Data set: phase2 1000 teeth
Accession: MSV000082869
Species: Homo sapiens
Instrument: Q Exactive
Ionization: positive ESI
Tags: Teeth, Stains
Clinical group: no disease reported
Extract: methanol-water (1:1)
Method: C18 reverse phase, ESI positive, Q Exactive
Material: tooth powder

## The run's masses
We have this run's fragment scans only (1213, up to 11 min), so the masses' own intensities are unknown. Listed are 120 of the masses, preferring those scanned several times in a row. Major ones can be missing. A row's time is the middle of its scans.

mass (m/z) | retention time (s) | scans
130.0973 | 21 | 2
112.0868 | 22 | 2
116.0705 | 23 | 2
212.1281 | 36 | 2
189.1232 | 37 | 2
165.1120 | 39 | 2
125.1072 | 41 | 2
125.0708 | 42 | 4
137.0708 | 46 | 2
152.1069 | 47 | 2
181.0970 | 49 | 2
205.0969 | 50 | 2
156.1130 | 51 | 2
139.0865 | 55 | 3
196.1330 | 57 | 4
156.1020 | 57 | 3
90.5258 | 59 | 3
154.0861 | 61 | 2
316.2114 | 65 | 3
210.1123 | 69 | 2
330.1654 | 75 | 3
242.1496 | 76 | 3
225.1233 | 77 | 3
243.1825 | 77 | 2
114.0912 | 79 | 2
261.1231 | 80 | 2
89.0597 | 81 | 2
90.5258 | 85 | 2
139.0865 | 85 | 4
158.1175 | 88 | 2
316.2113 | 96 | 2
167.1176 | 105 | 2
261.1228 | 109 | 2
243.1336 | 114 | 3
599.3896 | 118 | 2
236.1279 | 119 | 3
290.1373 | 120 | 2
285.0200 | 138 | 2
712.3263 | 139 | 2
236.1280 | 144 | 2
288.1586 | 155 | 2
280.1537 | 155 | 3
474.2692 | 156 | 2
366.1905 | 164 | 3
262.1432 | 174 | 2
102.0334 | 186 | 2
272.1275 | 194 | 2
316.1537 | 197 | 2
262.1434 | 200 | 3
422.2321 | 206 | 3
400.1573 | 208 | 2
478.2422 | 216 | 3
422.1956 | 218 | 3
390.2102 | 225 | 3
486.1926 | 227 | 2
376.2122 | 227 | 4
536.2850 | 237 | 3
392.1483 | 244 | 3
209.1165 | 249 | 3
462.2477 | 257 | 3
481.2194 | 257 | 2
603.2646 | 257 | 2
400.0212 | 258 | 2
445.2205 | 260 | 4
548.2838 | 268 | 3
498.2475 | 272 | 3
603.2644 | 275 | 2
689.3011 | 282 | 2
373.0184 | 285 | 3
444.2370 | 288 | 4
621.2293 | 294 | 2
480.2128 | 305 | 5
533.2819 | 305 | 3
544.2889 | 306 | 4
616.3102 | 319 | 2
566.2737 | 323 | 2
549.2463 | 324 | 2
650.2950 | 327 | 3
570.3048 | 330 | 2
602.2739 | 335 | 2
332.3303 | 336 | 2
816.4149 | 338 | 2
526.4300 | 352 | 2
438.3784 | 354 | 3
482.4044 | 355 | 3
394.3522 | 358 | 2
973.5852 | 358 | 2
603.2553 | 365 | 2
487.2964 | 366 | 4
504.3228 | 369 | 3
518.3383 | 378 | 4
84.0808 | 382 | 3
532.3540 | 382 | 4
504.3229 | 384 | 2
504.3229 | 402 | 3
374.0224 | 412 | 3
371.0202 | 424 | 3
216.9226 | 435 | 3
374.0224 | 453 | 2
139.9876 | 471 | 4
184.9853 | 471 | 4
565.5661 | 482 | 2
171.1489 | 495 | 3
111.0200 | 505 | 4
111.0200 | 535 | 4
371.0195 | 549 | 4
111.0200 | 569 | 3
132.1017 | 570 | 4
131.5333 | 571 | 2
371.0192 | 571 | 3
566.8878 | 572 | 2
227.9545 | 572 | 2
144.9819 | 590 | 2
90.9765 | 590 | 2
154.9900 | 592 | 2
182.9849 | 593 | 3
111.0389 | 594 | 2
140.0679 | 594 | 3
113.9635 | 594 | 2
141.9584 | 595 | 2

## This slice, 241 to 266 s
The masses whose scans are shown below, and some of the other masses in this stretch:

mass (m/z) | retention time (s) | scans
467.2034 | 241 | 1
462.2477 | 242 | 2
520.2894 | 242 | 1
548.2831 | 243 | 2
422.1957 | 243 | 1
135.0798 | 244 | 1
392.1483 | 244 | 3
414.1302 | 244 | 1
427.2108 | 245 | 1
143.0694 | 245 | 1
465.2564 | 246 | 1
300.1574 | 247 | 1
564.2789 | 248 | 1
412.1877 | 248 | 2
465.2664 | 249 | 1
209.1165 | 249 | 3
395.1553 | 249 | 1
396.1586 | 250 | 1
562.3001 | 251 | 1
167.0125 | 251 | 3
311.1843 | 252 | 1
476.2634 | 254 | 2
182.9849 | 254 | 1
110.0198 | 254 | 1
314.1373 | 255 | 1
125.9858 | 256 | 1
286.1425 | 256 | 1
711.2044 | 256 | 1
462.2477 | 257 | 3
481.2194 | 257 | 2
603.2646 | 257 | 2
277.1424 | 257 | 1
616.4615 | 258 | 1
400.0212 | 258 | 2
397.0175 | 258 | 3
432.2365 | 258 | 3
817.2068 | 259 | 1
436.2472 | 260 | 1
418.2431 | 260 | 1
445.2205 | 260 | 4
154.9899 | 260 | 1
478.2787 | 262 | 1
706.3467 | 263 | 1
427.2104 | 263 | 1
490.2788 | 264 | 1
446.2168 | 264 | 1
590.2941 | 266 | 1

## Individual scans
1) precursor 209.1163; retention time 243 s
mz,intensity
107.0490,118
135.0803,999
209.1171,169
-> Ion formula C12H17O3+; adduct and structure open. Estimated probability 0.99.
Peaks:
209.1171 precursor
135.0803 C9H11O+ (C3H6O2 lost)
107.0490 C7H7O+

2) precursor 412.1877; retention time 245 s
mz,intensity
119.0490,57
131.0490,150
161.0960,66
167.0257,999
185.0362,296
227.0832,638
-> Likely formula C21H27ClO5 ([M+NH4]+, ion C21H31ClNO5+). Estimated probability 0.98.
Peaks:
227.0832 C12H16ClO2+
185.0362 C9H10ClO2+
167.0257 C9H8ClO+
161.0960 C11H13O+
131.0490 C9H7O+
119.0490 C8H7O+
Chance of each structure for C21H27ClO5 [M+NH4]+:
CC(C)(c1ccc(OCC(O)CO)cc1)c1ccc(OCC(O)CCl)cc1: 21%
not listed: 79%

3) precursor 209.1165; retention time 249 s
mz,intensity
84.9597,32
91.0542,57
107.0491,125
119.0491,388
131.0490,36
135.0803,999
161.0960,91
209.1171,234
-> Ion formula C12H17O3+; adduct and structure open. Estimated probability 0.99.
Peaks:
209.1171 precursor
161.0960 C11H13O+ (CH4O2 lost)
135.0803 C9H11O+ (C3H6O2 lost)
119.0491 C8H7O+ (C4H10O2 lost)
107.0491 C7H7O+
91.0542 C7H7+

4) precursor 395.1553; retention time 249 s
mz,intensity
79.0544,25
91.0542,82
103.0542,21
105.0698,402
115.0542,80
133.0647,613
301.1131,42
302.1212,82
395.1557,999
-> Tentative formulas, best first: C17H23N4O7+, score 0.53; C16H27O11+, score 0.22; C23H21F2N2O2+, score 0.09. If right, neutral C17H22N4O7, [M+H]+. If C17H23N4O7+: peaks explained: 301.1131 C11H17N4O6+, 133.0647 C9H9O+, 115.0542 C9H7+, 105.0698 C8H9+, 91.0542 C7H7+, 79.0544 C6H7+.

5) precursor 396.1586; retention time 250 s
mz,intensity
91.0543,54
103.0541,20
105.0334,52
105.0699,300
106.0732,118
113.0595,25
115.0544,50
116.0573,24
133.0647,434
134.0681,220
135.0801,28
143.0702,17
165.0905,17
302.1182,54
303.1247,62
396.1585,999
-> Fragments with one fitting formula: 115.0544 C9H7+, 105.0699 C8H9+, 91.0543 C7H7+.

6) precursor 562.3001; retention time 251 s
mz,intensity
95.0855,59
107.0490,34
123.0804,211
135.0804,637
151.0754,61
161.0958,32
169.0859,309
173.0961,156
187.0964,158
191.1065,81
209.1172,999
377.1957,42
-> Tentative formulas, best first: C30H44NO9+, score 0.74. If C30H44NO9+: fragment formulas: 377.1957 C21H29O6+, 209.1172 C12H17O3+, 191.1065 C12H15O2+, 187.0964 C9H15O4+, 173.0961 C12H13O+, 169.0859 C9H13O3+, 151.0754 C9H11O2+, 135.0804 C9H11O+, 123.0804 C8H11O+, 95.0855 C7H11+.

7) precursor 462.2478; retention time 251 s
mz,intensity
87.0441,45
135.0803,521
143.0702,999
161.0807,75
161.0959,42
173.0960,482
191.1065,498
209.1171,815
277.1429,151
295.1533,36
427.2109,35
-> Likely formula C25H32O7 ([M+NH4]+, ion C25H36NO7+). Estimated probability 0.99.
Peaks:
277.1429 C16H21O4+
209.1171 C12H17O3+
191.1065 C12H15O2+
173.0960 C12H13O+
161.0959 C11H13O+
161.0807 C7H13O4+
143.0702 C7H11O3+
135.0803 C9H11O+
87.0441 C4H7O2+
Chance of each structure for C25H32O7 [M+NH4]+:
C=C(C)C(=O)OCC(O)COc1ccc(C(C)(C)c2ccc(OCC(O)CO)cc2)cc1 (in silico): 23%
not listed: 77%

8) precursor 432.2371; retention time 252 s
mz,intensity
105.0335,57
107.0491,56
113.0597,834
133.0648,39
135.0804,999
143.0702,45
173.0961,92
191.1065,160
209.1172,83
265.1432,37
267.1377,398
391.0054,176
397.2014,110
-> Likely formula C24H30O6 ([M+NH4]+, ion C24H34NO6+). Estimated probability 0.99.
Peaks:
397.2014 C24H29O5+ (H2O + NH3 lost)
267.1377 C18H19O2+
209.1172 C12H17O3+
191.1065 C12H15O2+
173.0961 C12H13O+
143.0702 C7H11O3+
135.0804 C9H11O+
113.0597 C6H9O2+
107.0491 C7H7O+
105.0335 C7H5O+

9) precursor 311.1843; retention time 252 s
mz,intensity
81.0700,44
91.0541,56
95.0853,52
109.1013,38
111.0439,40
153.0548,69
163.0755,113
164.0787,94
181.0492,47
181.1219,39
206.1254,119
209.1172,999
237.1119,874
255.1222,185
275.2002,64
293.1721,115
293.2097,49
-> Likely formula C17H26O5 ([M+H]+, ion C17H27O5+). Estimated probability 0.81.
Peaks:
255.1222 C13H19O5+ (C4H8 lost)
237.1119 C13H17O4+ (C4H10O lost)
209.1172 C12H17O3+
181.0492 C9H9O4+
163.0755 C10H11O2+
153.0548 C8H9O3+
95.0853 C7H11+
91.0541 C7H7+
81.0700 C6H9+

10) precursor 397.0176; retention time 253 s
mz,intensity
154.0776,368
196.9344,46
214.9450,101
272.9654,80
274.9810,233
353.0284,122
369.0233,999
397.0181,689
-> Precursor loses CO to 369.0233, CO2 to 353.0284. Tentative formulas, best first: C19H14BrN2O3+, score 0.12.

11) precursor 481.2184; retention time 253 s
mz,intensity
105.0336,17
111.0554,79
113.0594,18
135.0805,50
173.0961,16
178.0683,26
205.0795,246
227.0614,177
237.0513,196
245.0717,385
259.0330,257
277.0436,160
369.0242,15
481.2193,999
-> Ion formula C26H34NaO7+; adduct and structure open. This ion alone may not settle the call.

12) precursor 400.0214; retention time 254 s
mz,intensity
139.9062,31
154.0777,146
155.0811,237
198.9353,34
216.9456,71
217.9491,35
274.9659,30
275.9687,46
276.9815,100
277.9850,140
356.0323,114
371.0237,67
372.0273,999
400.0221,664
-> Precursor loses CO to 372.0273, CO2 to 356.0323.

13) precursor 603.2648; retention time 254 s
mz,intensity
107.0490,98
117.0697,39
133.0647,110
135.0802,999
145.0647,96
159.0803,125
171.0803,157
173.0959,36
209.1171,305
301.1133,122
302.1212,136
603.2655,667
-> Tentative formulas, best first: C28H43O14+, score 0.23.

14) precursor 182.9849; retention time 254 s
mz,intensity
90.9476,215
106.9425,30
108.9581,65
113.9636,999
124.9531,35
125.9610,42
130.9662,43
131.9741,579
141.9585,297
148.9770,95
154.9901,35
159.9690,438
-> Reads as iron adduct ion (FeC5H7N2O2+). Estimated probability 0.91.

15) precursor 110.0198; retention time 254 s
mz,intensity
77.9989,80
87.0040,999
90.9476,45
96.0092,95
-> Reads as inorganic or metal-containing ion. Estimated probability 0.92.

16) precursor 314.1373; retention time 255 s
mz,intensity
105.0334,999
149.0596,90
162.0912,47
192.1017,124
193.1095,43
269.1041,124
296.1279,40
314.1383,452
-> Tentative composition C18H20NO4+. Estimated probability 0.58.
Peaks:
314.1383 precursor
269.1041 C16H15NO3+•
192.1017 C11H14NO2+
162.0912 C10H12NO+
149.0596 C9H9O2+
105.0334 C7H5O+

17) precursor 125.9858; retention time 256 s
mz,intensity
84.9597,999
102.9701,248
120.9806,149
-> Reads as calcium adduct ion (CaC3H4NO2+). Estimated probability 0.65.

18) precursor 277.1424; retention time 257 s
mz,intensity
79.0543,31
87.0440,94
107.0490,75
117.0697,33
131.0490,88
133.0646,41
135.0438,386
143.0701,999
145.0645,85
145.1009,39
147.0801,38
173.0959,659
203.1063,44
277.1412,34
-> Tentative composition C16H21O4+. Possibly formed in the source. Estimated probability 0.53.
Peaks:
277.1412 precursor
203.1063 C13H15O2+ (C3H6O2 lost)
173.0959 C12H13O+
145.0645 C10H9O+
143.0701 C7H11O3+
135.0438 C8H7O2+
133.0646 C9H9O+
131.0490 C9H7O+
107.0490 C7H7O+
87.0440 C4H7O2+

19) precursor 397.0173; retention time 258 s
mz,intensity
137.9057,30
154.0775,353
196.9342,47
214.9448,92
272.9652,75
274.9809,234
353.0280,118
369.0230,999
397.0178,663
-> Precursor loses CO to 369.0230, CO2 to 353.0280. Tentative formulas, best first: C19H14BrN2O3+, score 0.13.

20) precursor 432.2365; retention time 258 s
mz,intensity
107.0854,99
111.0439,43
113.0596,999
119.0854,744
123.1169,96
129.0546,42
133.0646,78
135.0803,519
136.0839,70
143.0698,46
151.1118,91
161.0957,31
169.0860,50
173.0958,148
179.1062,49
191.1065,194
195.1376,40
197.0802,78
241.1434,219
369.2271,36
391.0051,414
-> Likely formula C24H30O6 ([M+NH4]+, ion C24H34NO6+). Estimated probability 0.86.
Peaks:
241.1434 C13H21O4+
197.0802 C10H13O4+
191.1065 C12H15O2+
179.1062 C11H15O2+
173.0958 C12H13O+
169.0860 C9H13O3+
151.1118 C10H15O+
143.0698 C7H11O3+
135.0803 C9H11O+
133.0646 C9H9O+
129.0546 C6H9O3+
123.1169 C9H15+
119.0854 C9H11+
113.0596 C6H9O2+
111.0439 C6H7O2+
107.0854 C8H11+

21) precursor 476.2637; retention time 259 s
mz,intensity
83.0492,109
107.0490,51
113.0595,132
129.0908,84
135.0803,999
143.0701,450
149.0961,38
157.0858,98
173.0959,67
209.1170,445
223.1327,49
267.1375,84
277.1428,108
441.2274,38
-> Likely formula C26H34O7 ([M+NH4]+, ion C26H38NO7+). Estimated probability 0.95. Class: Benzene and substituted derivatives.
Peaks:
277.1428 C16H21O4+
267.1375 C18H19O2+
223.1327 C13H19O3+
209.1170 C12H17O3+
173.0959 C12H13O+
157.0858 C8H13O3+
143.0701 C7H11O3+
135.0803 C9H11O+
129.0908 C7H13O2+
113.0595 C6H9O2+
107.0490 C7H7O+
83.0492 C5H7O+

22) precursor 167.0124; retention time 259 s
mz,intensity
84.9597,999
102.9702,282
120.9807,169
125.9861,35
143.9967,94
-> Reads as inorganic or metal-containing ion. Estimated probability 0.80.

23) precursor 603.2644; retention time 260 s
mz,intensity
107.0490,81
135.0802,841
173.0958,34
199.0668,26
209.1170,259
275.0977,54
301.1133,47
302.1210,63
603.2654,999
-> Tentative formulas, best first: C28H43O14+, score 0.55. If right, neutral C28H42O14, [M+H]+. If C28H43O14+: assigned ions: 301.1133 C10H21O10+, 275.0977 C8H19O10+, 209.1170 C12H17O3+, 173.0958 C12H13O+, 135.0802 C9H11O+, 107.0490 C7H7O+.

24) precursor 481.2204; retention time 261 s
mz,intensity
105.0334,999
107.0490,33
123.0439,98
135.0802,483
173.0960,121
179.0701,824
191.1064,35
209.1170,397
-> Elutes with scan 21, and the two masses fit one molecule, C26H34O7, as [M+NH4]+ there and [M+Na]+ here. So this ion is probably C26H34NaO7+.
Peaks:
209.1170 C12H17O3+
179.0701 C10H11O3+
173.0960 C12H13O+
135.0802 C9H11O+
123.0439 C7H7O2+
105.0334 C7H5O+

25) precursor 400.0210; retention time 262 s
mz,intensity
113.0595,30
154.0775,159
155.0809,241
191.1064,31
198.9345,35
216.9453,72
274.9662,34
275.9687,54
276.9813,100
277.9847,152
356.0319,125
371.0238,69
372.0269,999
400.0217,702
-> Precursor loses CO to 372.0269, CO2 to 356.0319.

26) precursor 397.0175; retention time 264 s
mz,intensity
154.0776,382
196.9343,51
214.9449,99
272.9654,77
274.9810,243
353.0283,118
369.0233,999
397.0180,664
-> Precursor loses CO to 369.0233, CO2 to 353.0283. Tentative formulas, best first: C19H14BrN2O3+, score 0.12.

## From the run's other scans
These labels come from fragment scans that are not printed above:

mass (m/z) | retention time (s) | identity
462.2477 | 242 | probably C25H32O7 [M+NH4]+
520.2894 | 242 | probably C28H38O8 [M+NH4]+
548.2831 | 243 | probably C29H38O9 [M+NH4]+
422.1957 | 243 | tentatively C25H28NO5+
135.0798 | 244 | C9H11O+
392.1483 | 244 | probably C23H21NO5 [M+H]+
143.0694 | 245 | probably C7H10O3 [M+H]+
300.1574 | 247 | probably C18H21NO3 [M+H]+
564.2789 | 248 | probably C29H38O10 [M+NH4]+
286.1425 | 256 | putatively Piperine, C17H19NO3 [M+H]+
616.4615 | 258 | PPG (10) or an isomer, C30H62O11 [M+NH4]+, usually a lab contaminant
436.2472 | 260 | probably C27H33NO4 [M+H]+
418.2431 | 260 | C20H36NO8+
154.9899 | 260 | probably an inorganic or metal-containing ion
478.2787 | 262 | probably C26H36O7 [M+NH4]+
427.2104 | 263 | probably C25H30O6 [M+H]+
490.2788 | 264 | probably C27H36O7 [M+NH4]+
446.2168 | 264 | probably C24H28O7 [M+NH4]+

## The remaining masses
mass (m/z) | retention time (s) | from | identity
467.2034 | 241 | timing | probably [M+Na]+ of the molecule that gives 462.2477 (C25H32O7)
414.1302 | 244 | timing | probably [M+Na]+ of the molecule that gives 392.1483 (C23H21NO5)
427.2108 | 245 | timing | probably [M+H-H2O]+ of the molecule that gives 462.2477 (C25H32O7)
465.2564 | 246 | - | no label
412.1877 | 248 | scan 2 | probably C21H27ClO5 [M+NH4]+
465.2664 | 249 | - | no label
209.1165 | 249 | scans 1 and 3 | C12H17O3+
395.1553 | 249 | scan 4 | no label
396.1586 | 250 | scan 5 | no label
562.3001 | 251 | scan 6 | no label
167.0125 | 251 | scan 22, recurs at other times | probably an inorganic or metal-containing ion (perhaps background, or a peak's tail)
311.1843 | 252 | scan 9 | probably C17H26O5 [M+H]+
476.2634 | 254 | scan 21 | probably C26H34O7 [M+NH4]+
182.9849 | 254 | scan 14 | probably an iron adduct ion
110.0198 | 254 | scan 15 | probably an inorganic or metal-containing ion
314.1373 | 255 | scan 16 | tentatively C18H20NO4+
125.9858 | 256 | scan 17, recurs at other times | probably a calcium adduct ion (perhaps background, or a peak's tail)
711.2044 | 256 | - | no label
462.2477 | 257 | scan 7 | probably C25H32O7 [M+NH4]+
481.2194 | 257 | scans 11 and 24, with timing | probably [M+Na]+ of the molecule that gives 476.2634 (C26H34O7)
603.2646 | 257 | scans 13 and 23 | no label
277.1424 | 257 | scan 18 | tentatively C16H21O4+
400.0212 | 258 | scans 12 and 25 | no label
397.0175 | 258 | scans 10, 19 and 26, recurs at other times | no label (perhaps background, or a peak's tail)
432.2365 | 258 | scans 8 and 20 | probably C24H30O6 [M+NH4]+
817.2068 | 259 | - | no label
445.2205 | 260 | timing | probably [M+H]+ of the molecule that gives 462.2477 (C25H32O7)
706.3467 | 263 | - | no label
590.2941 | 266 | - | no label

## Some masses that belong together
- At 242 s, 3 masses probably come from one molecule, C25H32O7: 462.2477 [M+NH4]+, 467.2034 [M+Na]+ and 427.2108 [M+H-H2O]+.
- At 244 s, 2 masses probably come from one molecule, C23H21NO5: 392.1483 [M+H]+ and 414.1302 [M+Na]+.
- At 254 s, 2 masses probably come from one molecule, C26H34O7: 476.2634 [M+NH4]+ and 481.2194 [M+Na]+.
- At 257 s, 2 masses probably come from one molecule, C25H32O7: 462.2477 [M+NH4]+ and 445.2205 [M+H]+.